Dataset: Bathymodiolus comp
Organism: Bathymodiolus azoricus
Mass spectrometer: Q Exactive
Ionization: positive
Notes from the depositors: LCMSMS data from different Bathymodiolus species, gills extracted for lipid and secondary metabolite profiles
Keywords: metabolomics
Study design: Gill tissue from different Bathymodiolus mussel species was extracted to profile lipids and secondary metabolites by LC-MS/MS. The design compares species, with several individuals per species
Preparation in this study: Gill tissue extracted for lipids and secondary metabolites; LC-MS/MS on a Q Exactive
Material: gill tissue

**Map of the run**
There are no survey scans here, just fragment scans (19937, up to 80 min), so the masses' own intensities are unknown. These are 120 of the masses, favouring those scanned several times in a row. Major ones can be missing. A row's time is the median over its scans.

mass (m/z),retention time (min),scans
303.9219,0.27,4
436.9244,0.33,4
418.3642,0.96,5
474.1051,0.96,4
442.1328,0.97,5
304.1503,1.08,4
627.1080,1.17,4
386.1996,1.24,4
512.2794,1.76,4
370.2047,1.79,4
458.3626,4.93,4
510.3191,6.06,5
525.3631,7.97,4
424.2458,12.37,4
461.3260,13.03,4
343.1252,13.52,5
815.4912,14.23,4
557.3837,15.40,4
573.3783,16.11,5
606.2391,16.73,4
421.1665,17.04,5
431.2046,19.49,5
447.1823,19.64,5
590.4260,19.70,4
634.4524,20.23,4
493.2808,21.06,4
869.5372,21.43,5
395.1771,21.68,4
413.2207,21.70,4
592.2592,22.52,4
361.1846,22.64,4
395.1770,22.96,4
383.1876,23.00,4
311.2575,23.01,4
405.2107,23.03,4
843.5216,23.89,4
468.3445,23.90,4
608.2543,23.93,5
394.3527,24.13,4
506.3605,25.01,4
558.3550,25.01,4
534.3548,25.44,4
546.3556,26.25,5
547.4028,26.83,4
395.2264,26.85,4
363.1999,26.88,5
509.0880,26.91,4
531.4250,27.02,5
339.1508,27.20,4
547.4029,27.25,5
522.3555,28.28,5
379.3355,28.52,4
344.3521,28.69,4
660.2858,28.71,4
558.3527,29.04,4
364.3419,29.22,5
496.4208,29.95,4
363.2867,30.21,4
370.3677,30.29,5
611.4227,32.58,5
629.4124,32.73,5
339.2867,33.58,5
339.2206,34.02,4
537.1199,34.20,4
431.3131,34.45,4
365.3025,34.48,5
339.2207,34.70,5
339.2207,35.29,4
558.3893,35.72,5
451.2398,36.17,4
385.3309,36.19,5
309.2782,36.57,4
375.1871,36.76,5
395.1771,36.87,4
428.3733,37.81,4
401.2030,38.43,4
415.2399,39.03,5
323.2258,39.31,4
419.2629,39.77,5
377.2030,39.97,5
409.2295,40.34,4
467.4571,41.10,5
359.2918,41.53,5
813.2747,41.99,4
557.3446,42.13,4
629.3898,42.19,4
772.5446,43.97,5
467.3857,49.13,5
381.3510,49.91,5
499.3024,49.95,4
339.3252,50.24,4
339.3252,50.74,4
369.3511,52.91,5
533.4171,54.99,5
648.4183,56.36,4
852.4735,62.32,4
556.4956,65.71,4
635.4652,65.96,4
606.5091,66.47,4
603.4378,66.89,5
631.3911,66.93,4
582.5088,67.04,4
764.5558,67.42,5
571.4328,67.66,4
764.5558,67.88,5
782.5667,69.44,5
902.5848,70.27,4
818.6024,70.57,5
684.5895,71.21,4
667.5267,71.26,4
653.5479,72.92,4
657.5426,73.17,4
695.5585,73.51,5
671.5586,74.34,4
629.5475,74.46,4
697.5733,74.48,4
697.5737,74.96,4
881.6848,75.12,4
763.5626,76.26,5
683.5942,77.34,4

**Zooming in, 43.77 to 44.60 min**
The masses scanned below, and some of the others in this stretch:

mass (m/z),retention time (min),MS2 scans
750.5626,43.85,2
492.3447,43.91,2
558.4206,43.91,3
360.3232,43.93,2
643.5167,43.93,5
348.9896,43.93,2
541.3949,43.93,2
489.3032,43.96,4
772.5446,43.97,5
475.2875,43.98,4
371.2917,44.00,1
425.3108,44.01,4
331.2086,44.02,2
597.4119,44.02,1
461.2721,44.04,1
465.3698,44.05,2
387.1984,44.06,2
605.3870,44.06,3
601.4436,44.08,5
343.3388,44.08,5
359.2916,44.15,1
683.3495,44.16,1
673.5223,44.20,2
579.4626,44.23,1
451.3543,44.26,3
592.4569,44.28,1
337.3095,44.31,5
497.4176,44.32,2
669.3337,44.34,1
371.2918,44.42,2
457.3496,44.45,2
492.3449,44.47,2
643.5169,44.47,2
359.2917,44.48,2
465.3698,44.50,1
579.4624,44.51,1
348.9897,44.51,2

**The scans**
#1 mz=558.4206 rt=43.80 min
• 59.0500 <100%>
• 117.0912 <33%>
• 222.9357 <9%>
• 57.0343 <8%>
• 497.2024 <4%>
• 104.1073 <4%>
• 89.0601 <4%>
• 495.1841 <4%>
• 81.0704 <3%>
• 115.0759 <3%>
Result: Tentatively PPG (9), CC(O)COC(C)COC(C)COC(C)COC(C)COC(C)COC(C)COC(C)COC(C)CO (C27H56O10, [M+NH4]+). (p = 0.57).
Peak formulas, by exact mass: 117.0912 = C6H13O2+ | 59.0500 = C3H7O+ | 57.0343 = C3H5O+
Possible structures for C27H56O10 [M+NH4]+ (probability): PPG (9), CC(O)COC(C)COC(C)COC(C)COC(C)COC(C)COC(C)COC(C)COC(C)CO, p=0.57 | none of these, p=0.43

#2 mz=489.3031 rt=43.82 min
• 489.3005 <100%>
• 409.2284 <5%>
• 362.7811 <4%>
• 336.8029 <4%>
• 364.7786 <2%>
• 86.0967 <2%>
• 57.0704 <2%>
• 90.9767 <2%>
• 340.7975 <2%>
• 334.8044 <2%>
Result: Low-mass fragments fit 86.0967 C5H12N+, 57.0704 C4H9+. Commonly read as 86.0967 (leucine or isoleucine immonium), though other structures fit.

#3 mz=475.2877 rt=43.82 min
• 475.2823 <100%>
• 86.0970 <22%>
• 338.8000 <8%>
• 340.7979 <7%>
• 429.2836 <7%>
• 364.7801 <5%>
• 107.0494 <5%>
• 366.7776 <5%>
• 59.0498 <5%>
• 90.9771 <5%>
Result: Losses from the precursor: CH2O2 to 429.2836. Low-mass fragments fit 107.0494 C7H7O+, 86.0970 C5H12N+, 59.0498 C3H7O+.

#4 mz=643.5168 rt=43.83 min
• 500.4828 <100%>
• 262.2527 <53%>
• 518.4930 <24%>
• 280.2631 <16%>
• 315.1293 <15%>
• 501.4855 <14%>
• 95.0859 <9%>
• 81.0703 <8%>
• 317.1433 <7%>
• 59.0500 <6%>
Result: [M+H]+ of C36H71N2O5P; a weak lead is CCCCCCCCCC=CCCC=CC(O)C(COP(=O)(O)CCN)NC(=O)CCCCCCCCCCCCCCC or something close to it. (p = 0.52).
Peak formulas, by exact mass: 518.4930 = C34H64NO2+ | 500.4828 = C34H62NO+ | 262.2527 = C18H32N+ | 95.0859 = C7H11+ | 81.0703 = C6H9+ | 59.0500 = C3H7O+
Possible structures for C36H71N2O5P [M+H]+ (probability): CCCCCCCCCC=CCCC=CC(O)C(COP(=O)(O)CCN)NC(=O)CCCCCCCCCCCCCCC, p=0.38 | none of these, p=0.62

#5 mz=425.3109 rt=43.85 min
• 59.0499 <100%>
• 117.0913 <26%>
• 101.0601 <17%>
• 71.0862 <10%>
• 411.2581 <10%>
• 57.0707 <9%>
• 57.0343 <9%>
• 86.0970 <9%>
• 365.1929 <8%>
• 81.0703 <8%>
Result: [M+H]+ of C21H44O8; probably PPG (7), CC(O)COC(C)COC(C)COC(C)COC(C)COC(C)COC(C)CO or a near isomer. (p = 0.87). Likely class: Organooxygen compounds.
Peak formulas, by exact mass: 117.0913 = C6H13O2+ | 101.0601 = C5H9O2+ | 81.0703 = C6H9+ | 71.0862 = C5H11+ | 59.0499 = C3H7O+ | 57.0707 = C4H9+ | 57.0343 = C3H5O+
Possible structures for C21H44O8 [M+H]+ (probability): PPG (7), CC(O)COC(C)COC(C)COC(C)COC(C)COC(C)COC(C)CO, p=0.25 | CC(O)COCC(C)OCC(C)OCC(C)OCC(C)OCC(C)OCC(C)O, p=0.06 | none of these, p=0.69

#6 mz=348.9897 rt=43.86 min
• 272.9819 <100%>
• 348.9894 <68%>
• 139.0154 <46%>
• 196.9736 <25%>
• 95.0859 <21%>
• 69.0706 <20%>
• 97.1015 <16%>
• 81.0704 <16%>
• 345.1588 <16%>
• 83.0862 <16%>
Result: [M+Na]+ of C9H18Cl3O4P; probably Tris(1-chloro-2-propyl)phosphate, CC(CCl)OP(=O)(OC(C)CCl)OC(C)CCl or a near isomer. (p = 0.76).
Peak formulas, by exact mass: 348.9894 = precursor | 272.9819 = C6H13Cl2NaO4P+ | 97.1015 = C7H13+ | 95.0859 = C7H11+ | 83.0862 = C6H11+ | 81.0704 = C6H9+ | 69.0706 = C5H9+
Possible structures for C9H18Cl3O4P [M+Na]+ (probability): Tris(1-chloro-2-propyl)phosphate, CC(CCl)OP(=O)(OC(C)CCl)OC(C)CCl, p=0.29 | Tris(3-chloropropyl) phosphate, O=P(OCCCCl)(OCCCCl)OCCCCl, p=0.05 | bis(1-chloropropan-2-yl) 2-chloropropyl phosphate, CC(Cl)COP(=O)(OC(C)CCl)OC(C)CCl, p=0.04 | Tris(2-chloropropyl) phosphate, CC(Cl)COP(=O)(OCC(C)Cl)OCC(C)Cl, p=0.03 | none of these, p=0.59

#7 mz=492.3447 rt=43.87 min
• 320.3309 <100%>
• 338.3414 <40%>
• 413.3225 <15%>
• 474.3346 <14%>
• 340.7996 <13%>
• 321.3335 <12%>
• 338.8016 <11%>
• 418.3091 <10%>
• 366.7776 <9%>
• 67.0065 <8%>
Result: Probably LPE O-20:2, C25H50NO6P, as [M+H]+. (p = 0.85).
Peak formulas, by exact mass: 474.3346 = C25H49NO5P+ | 418.3091 = C22H45NO4P+ | 338.3414 = C22H44NO+ | 320.3309 = C22H42N+

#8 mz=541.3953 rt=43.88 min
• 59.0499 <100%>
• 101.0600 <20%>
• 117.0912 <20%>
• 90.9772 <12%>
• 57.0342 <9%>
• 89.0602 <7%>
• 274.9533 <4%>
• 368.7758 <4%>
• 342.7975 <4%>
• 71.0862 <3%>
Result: Tentatively PPG (9), CC(O)COC(C)COC(C)COC(C)COC(C)COC(C)COC(C)COC(C)COC(C)CO (C27H56O10, [M+H]+). (p = 0.63).
Peak formulas, by exact mass: 117.0912 = C6H13O2+ | 101.0600 = C5H9O2+ | 89.0602 = C4H9O2+ | 59.0499 = C3H7O+ | 57.0342 = C3H5O+
Possible structures for C27H56O10 [M+H]+ (probability): PPG (9), CC(O)COC(C)COC(C)COC(C)COC(C)COC(C)COC(C)COC(C)COC(C)CO, p=0.63 | none of these, p=0.37

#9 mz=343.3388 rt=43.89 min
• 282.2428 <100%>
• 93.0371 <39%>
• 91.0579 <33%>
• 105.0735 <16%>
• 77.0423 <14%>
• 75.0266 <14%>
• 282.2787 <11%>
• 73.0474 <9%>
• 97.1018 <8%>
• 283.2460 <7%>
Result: Low-mass fragments fit 97.1018 C7H13+.

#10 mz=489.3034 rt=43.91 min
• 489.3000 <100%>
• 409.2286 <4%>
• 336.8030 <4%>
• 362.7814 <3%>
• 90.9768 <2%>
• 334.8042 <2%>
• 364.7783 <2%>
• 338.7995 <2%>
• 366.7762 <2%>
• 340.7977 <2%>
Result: Unknown.

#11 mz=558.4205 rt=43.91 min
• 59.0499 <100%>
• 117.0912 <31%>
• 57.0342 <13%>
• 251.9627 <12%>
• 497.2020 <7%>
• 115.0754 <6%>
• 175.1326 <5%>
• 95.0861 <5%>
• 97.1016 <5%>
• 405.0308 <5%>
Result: Tentatively PPG (9), CC(O)COC(C)COC(C)COC(C)COC(C)COC(C)COC(C)COC(C)COC(C)CO (C27H56O10, [M+NH4]+). (p = 0.56).
Peak formulas, by exact mass: 175.1326 = C9H19O3+ | 117.0912 = C6H13O2+ | 115.0754 = C6H11O2+ | 97.1016 = C7H13+ | 95.0861 = C7H11+ | 59.0499 = C3H7O+ | 57.0342 = C3H5O+
Possible structures for C27H56O10 [M+NH4]+ (probability): PPG (9), CC(O)COC(C)COC(C)COC(C)COC(C)COC(C)COC(C)COC(C)COC(C)CO, p=0.56 | none of these, p=0.44

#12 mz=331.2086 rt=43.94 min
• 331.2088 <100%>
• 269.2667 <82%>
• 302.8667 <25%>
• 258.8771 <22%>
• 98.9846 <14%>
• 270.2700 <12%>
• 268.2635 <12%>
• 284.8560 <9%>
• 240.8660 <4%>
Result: Ion formula C15H32NaO6+; adduct and structure open. Another ion of the same compound would help confirm this. Much of the strong signal is not assigned to this ion.

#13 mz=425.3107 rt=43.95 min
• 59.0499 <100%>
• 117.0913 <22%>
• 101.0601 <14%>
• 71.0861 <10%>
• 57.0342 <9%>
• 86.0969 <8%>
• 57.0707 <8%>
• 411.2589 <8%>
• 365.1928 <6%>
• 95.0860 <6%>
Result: [M+H]+ of C21H44O8; probably PPG (7), CC(O)COC(C)COC(C)COC(C)COC(C)COC(C)COC(C)CO or a near isomer. (p = 0.88).
Peak formulas, by exact mass: 117.0913 = C6H13O2+ | 101.0601 = C5H9O2+ | 95.0860 = C7H11+ | 71.0861 = C5H11+ | 59.0499 = C3H7O+ | 57.0707 = C4H9+ | 57.0342 = C3H5O+
Possible structures for C21H44O8 [M+H]+ (probability): PPG (7), CC(O)COC(C)COC(C)COC(C)COC(C)COC(C)COC(C)CO, p=0.26 | CC(O)COCC(C)OCC(C)OCC(C)OCC(C)OCC(C)OCC(C)O, p=0.06 | none of these, p=0.68

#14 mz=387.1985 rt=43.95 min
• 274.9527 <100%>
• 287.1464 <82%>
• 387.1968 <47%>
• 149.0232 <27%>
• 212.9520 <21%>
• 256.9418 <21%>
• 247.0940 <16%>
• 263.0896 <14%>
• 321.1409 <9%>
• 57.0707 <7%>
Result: No confident match or formula.

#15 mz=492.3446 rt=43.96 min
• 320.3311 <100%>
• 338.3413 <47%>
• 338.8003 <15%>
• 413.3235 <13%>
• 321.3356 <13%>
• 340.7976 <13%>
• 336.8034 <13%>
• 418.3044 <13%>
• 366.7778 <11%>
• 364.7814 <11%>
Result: Probably LPE O-20:2, C25H50NO6P, as [M+H]+.

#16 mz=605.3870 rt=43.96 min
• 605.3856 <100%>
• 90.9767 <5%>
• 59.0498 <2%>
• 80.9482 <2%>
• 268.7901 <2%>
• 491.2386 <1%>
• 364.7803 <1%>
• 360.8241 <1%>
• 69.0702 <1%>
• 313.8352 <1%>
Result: Low-mass fragments fit 69.0702 C5H9+, 59.0498 C3H7O+.

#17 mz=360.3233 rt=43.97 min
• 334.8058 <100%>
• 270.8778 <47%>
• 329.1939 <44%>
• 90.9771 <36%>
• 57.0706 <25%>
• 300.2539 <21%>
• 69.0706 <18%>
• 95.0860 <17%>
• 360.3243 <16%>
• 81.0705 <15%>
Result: Ion formula C22H43NNaO+; adduct and structure open. Another ion of the same compound would help confirm this.

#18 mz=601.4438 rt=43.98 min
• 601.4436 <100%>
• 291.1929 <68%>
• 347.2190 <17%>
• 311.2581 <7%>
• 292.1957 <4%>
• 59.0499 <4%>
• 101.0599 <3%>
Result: Tentative composition C35H62NaO6+.
Peak formulas, by exact mass: 601.4436 = precursor | 347.2190 = C19H32NaO4+ | 311.2581 = C19H35O3+ | 291.1929 = C16H28NaO3+ | 101.0599 = C5H9O2+ | 59.0499 = C3H7O+

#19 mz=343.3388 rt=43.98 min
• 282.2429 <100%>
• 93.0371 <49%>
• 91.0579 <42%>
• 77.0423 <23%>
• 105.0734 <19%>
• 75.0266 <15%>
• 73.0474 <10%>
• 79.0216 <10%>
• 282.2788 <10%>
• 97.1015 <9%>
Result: Low-mass fragments fit 97.1015 C7H13+.

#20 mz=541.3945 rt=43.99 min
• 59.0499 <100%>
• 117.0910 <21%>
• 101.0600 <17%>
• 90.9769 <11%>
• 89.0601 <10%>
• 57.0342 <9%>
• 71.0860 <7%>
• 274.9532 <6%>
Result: Tentatively PPG (9), CC(O)COC(C)COC(C)COC(C)COC(C)COC(C)COC(C)COC(C)COC(C)CO (C27H56O10, [M+H]+). (p = 0.62).
Peak formulas, by exact mass: 117.0910 = C6H13O2+ | 101.0600 = C5H9O2+ | 89.0601 = C4H9O2+ | 71.0860 = C5H11+ | 59.0499 = C3H7O+ | 57.0342 = C3H5O+
Possible structures for C27H56O10 [M+H]+ (probability): PPG (9), CC(O)COC(C)COC(C)COC(C)COC(C)COC(C)COC(C)COC(C)COC(C)CO, p=0.62 | none of these, p=0.38

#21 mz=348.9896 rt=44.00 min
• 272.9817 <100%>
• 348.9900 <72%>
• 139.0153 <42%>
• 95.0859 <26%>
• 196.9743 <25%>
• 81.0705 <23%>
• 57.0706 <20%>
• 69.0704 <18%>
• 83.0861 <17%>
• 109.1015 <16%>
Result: Ion formula C9H18Cl3NaO4P+; adduct and structure open. (p = 0.96).
Peak formulas, by exact mass: 348.9900 = precursor | 109.1015 = C8H13+ | 95.0859 = C7H11+ | 83.0861 = C6H11+ | 81.0705 = C6H9+ | 69.0704 = C5H9+ | 57.0706 = C4H9+

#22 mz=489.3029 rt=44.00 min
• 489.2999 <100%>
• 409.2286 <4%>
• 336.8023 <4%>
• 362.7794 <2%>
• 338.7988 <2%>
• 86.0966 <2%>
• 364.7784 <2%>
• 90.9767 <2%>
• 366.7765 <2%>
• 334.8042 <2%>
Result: Low-mass fragments fit 86.0966 C5H12N+. Commonly read as 86.0966 (leucine or isoleucine immonium), though other structures fit.

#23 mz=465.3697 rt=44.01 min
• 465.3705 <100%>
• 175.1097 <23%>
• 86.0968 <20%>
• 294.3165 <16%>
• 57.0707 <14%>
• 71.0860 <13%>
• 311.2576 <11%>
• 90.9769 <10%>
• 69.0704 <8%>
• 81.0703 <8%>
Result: Low-mass fragments fit 86.0968 C5H12N+, 81.0703 C6H9+, 71.0860 C5H11+, 69.0704 C5H9+.

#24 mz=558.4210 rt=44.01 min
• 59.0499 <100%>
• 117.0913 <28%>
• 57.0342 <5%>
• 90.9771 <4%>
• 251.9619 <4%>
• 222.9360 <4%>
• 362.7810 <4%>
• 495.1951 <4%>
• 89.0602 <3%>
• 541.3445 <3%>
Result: Tentatively PPG (9), CC(O)COC(C)COC(C)COC(C)COC(C)COC(C)COC(C)COC(C)COC(C)CO (C27H56O10, [M+NH4]+). (p = 0.57).
Peak formulas, by exact mass: 117.0913 = C6H13O2+ | 59.0499 = C3H7O+ | 57.0342 = C3H5O+
Possible structures for C27H56O10 [M+NH4]+ (probability): PPG (9), CC(O)COC(C)COC(C)COC(C)COC(C)COC(C)COC(C)COC(C)COC(C)CO, p=0.57 | none of these, p=0.43

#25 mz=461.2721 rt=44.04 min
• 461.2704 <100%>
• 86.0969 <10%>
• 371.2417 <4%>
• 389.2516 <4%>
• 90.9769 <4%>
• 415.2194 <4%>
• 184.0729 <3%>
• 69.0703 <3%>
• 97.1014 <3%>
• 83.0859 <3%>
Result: Low-mass fragments fit 97.1014 C7H13+, 86.0969 C5H12N+, 83.0859 C6H11+, 69.0703 C5H9+.

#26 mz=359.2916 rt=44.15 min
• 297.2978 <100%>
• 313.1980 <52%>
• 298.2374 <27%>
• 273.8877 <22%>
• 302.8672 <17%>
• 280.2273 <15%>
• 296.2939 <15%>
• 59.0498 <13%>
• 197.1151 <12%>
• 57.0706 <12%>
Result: Ion formula C22H40NaO2+; adduct and structure open. Another ion of the same compound would help confirm this.

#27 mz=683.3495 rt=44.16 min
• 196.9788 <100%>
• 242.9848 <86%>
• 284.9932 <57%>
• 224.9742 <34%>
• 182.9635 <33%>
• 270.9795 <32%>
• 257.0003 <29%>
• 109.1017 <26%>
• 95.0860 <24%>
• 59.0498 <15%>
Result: Low-mass fragments fit 109.1017 C8H13+, 95.0860 C7H11+, 59.0498 C3H7O+.

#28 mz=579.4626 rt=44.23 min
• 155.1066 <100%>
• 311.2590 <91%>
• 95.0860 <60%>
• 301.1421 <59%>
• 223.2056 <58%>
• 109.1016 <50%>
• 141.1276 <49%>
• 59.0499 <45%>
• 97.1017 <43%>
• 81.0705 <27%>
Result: Tentative composition C35H63O6+. (p = 0.59).
Peak formulas, by exact mass: 311.2590 = C19H35O3+ | 223.2056 = C15H27O+ | 155.1066 = C9H15O2+ | 141.1276 = C9H17O+ | 109.1016 = C8H13+ | 97.1017 = C7H13+ | 95.0860 = C7H11+ | 81.0705 = C6H9+ | 59.0499 = C3H7O+

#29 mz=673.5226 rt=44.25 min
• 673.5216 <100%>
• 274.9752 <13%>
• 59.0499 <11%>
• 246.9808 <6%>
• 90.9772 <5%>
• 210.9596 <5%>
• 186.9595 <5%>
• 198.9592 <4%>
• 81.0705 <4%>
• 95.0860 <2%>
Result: Tentative composition C36H74NaO9+. Another ion of the same compound would help confirm this.

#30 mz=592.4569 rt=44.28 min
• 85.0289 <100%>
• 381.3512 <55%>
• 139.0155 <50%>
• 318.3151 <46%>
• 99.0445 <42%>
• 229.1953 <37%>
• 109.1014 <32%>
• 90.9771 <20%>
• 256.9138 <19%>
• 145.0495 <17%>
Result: Ion C35H62NO6+, likely [M+NH4]+ of C35H58O6; structure open. (p = 0.93).
Peak formulas, by exact mass: 229.1953 = C17H25+ | 145.0495 = C6H9O4+ | 109.1014 = C8H13+ | 99.0445 = C5H7O2+ | 85.0289 = C4H5O2+

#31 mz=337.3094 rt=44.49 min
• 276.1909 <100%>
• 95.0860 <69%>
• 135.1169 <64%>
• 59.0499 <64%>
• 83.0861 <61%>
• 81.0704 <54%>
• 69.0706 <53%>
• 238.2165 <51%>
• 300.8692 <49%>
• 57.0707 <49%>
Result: Ion C22H41O2+, likely [M+H]+ of C22H40O2; structure open. (p = 0.94).
Peak formulas, by exact mass: 135.1169 = C10H15+ | 95.0860 = C7H11+ | 83.0861 = C6H11+ | 81.0704 = C6H9+ | 69.0706 = C5H9+ | 59.0499 = C3H7O+ | 57.0707 = C4H9+

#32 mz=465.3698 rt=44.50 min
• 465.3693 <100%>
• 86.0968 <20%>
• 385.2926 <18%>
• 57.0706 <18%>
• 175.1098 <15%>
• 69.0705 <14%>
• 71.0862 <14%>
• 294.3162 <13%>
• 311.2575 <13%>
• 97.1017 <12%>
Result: Low-mass fragments fit 97.1017 C7H13+, 86.0968 C5H12N+, 71.0862 C5H11+, 69.0705 C5H9+, 57.0706 C4H9+. Commonly read as 86.0968 (leucine or isoleucine immonium), though other structures fit.

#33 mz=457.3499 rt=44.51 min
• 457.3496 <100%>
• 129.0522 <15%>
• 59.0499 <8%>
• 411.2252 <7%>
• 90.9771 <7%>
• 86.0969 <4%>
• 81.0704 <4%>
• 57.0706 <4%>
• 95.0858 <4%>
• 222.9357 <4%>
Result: Low-mass fragments fit 95.0858 C7H11+, 86.0969 C5H12N+, 81.0704 C6H9+, 59.0499 C3H7O+, 57.0706 C4H9+.

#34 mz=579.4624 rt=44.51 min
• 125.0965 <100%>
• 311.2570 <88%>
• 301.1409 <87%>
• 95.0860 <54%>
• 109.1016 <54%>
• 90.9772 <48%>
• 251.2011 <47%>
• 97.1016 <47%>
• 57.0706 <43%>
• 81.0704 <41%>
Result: Tentative composition C35H63O6+. (p = 0.57).
Peak formulas, by exact mass: 251.2011 = C16H27O2+ | 125.0965 = C8H13O+ | 109.1016 = C8H13+ | 97.1016 = C7H13+ | 95.0860 = C7H11+ | 81.0704 = C6H9+ | 57.0706 = C4H9+

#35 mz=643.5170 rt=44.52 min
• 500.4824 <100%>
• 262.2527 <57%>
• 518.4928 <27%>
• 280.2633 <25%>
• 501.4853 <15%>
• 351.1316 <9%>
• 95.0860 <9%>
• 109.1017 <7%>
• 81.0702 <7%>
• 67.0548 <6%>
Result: [M+H]+ of C36H71N2O5P; a weak lead is CCCCCCCCCC=CCCC=CC(O)C(COP(=O)(O)CCN)NC(=O)CCCCCCCCCCCCCCC or something close to it. (p = 0.52).
Peak formulas, by exact mass: 518.4928 = C34H64NO2+ | 500.4824 = C34H62NO+ | 280.2633 = C18H34NO+ | 262.2527 = C18H32N+ | 109.1017 = C8H13+ | 95.0860 = C7H11+ | 81.0702 = C6H9+ | 67.0548 = C5H7+
Possible structures for C36H71N2O5P [M+H]+ (probability): CCCCCCCCCC=CCCC=CC(O)C(COP(=O)(O)CCN)NC(=O)CCCCCCCCCCCCCCC, p=0.38 | none of these, p=0.62

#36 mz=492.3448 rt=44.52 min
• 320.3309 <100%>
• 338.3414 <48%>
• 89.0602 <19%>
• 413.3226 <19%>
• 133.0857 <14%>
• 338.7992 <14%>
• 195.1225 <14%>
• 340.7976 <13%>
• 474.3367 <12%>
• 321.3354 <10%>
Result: Probably LPE O-20:2, C25H50NO6P, as [M+H]+. (p = 0.83).
Peak formulas, by exact mass: 474.3367 = C25H49NO5P+ | 338.3414 = C22H44NO+ | 320.3309 = C22H42N+

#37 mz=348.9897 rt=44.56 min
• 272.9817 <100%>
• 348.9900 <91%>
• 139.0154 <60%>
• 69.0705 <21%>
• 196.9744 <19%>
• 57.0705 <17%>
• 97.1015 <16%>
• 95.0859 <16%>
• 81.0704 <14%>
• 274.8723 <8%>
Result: Ion formula C9H18Cl3NaO4P+; adduct and structure open.

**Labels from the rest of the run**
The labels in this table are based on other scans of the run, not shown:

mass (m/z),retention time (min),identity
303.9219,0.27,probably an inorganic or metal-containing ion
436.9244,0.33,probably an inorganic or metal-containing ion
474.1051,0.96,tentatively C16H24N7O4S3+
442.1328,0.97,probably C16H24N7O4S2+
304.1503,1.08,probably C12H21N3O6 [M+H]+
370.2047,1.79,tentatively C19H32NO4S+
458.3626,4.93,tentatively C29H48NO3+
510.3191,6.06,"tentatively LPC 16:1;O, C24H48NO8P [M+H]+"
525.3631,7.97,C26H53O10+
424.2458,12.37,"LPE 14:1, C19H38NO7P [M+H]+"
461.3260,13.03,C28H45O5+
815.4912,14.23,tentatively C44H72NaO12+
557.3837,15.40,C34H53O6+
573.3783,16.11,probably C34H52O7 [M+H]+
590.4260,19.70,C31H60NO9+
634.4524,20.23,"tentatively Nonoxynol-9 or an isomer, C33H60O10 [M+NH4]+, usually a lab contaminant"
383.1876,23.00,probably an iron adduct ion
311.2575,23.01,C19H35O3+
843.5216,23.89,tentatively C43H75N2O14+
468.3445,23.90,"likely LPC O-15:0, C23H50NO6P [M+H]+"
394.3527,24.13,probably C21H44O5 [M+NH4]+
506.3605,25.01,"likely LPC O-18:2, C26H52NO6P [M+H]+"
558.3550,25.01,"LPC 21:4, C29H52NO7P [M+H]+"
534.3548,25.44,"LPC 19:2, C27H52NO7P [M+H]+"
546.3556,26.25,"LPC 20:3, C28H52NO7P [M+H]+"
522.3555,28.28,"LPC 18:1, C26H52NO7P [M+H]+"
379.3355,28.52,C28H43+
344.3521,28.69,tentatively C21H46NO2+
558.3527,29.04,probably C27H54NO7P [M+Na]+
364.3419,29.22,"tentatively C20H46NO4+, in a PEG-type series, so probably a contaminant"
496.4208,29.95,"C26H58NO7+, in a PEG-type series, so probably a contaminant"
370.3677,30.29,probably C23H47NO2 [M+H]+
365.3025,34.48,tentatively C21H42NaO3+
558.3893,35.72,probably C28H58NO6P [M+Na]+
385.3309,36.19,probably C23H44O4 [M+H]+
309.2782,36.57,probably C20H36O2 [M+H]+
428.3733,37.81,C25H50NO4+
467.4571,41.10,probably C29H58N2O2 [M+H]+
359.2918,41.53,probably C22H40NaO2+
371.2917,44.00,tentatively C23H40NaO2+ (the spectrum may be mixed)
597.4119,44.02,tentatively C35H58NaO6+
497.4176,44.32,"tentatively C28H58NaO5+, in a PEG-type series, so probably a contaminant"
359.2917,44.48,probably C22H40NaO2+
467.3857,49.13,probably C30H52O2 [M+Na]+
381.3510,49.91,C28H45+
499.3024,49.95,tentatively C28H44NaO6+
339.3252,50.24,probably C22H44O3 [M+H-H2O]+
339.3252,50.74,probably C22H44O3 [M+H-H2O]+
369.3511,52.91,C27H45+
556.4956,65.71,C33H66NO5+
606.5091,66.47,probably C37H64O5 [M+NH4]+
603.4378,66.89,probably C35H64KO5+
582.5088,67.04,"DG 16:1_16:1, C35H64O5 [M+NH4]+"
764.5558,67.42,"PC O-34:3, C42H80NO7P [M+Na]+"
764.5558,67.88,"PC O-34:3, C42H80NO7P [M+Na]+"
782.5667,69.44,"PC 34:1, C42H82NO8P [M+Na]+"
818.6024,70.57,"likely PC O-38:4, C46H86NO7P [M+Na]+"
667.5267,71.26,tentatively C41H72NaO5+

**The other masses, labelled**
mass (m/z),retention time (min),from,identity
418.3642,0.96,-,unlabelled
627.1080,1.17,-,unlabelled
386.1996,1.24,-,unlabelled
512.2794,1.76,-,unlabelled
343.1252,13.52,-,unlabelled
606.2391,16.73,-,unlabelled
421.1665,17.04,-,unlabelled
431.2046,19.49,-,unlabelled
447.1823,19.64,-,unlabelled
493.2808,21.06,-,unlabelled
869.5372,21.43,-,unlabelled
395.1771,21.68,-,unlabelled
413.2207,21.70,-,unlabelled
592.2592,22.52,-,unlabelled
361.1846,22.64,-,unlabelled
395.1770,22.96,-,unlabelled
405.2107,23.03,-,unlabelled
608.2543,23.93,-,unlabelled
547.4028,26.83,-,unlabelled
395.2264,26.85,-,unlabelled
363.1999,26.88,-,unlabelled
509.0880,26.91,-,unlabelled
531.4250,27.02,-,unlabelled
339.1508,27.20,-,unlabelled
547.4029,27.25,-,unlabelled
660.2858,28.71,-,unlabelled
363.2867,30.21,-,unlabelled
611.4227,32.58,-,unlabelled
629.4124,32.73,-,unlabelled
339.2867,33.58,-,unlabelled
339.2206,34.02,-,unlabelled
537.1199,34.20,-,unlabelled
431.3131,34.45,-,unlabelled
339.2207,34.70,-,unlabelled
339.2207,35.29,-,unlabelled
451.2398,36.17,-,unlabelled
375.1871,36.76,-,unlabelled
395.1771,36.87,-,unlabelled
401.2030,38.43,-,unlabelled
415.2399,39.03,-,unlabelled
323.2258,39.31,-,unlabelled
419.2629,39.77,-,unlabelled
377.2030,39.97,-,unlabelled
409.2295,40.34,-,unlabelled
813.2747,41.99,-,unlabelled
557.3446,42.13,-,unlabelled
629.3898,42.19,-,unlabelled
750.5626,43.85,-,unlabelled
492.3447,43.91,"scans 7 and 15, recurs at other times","likely LPE O-20:2, C25H50NO6P [M+H]+ (perhaps background, or a peak's tail)"
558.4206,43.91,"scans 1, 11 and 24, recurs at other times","tentatively PPG (9), C27H56O10 [M+NH4]+, usually a lab contaminant (perhaps background, or a peak's tail)"
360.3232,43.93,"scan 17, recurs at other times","probably C22H43NNaO+ (perhaps background, or a peak's tail)"
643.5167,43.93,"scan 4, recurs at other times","tentatively CCCCCCCCCC=CCCC=CC(O)C(COP(=O)(O)CCN)NC(=O)CCCCCCCCCCCCCCC or an isomer, C36H71N2O5P [M+H]+ (perhaps background, or a peak's tail)"
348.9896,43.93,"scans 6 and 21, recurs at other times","likely Tris(1-chloro-2-propyl)phosphate or an isomer, C9H18Cl3O4P [M+Na]+, usually a lab contaminant (perhaps background, or a peak's tail)"
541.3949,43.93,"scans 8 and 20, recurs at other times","tentatively PPG (9), C27H56O10 [M+H]+, usually a lab contaminant (perhaps background, or a peak's tail)"
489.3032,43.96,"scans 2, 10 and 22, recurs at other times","unlabelled (perhaps background, or a peak's tail)"
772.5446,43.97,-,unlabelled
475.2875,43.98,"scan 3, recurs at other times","unlabelled (perhaps background, or a peak's tail)"
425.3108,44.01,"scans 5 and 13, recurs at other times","likely PPG (7) or an isomer, C21H44O8 [M+H]+, usually a lab contaminant (perhaps background, or a peak's tail)"
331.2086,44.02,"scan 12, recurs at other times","probably C15H32NaO6+ (the spectrum may be mixed) (perhaps background, or a peak's tail)"
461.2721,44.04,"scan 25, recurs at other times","unlabelled (perhaps background, or a peak's tail)"
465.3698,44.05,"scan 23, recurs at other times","unlabelled (perhaps background, or a peak's tail)"
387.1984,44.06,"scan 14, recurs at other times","unlabelled (perhaps background, or a peak's tail)"
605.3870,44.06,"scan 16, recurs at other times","unlabelled (perhaps background, or a peak's tail)"
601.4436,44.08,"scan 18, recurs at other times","tentatively C35H62NaO6+ (perhaps background, or a peak's tail)"
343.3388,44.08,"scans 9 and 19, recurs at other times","unlabelled (perhaps background, or a peak's tail)"
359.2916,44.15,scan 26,probably C22H40NaO2+
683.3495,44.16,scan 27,unlabelled
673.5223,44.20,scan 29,"tentatively C36H74NaO9+, in a PEG-type series, so probably a contaminant"
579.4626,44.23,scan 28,tentatively C35H63O6+
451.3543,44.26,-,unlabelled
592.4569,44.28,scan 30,probably C35H58O6 [M+NH4]+
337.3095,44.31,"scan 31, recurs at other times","probably C22H40O2 [M+H]+ (perhaps background, or a peak's tail)"
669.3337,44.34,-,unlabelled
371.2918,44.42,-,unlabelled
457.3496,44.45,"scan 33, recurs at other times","unlabelled (perhaps background, or a peak's tail)"
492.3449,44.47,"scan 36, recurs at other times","likely LPE O-20:2, C25H50NO6P [M+H]+ (perhaps background, or a peak's tail)"
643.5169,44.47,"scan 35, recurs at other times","tentatively CCCCCCCCCC=CCCC=CC(O)C(COP(=O)(O)CCN)NC(=O)CCCCCCCCCCCCCCC or an isomer, C36H71N2O5P [M+H]+ (perhaps background, or a peak's tail)"
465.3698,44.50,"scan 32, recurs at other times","unlabelled (perhaps background, or a peak's tail)"
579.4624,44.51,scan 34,tentatively C35H63O6+
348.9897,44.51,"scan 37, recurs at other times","probably C9H18Cl3NaO4P+ (perhaps background, or a peak's tail)"
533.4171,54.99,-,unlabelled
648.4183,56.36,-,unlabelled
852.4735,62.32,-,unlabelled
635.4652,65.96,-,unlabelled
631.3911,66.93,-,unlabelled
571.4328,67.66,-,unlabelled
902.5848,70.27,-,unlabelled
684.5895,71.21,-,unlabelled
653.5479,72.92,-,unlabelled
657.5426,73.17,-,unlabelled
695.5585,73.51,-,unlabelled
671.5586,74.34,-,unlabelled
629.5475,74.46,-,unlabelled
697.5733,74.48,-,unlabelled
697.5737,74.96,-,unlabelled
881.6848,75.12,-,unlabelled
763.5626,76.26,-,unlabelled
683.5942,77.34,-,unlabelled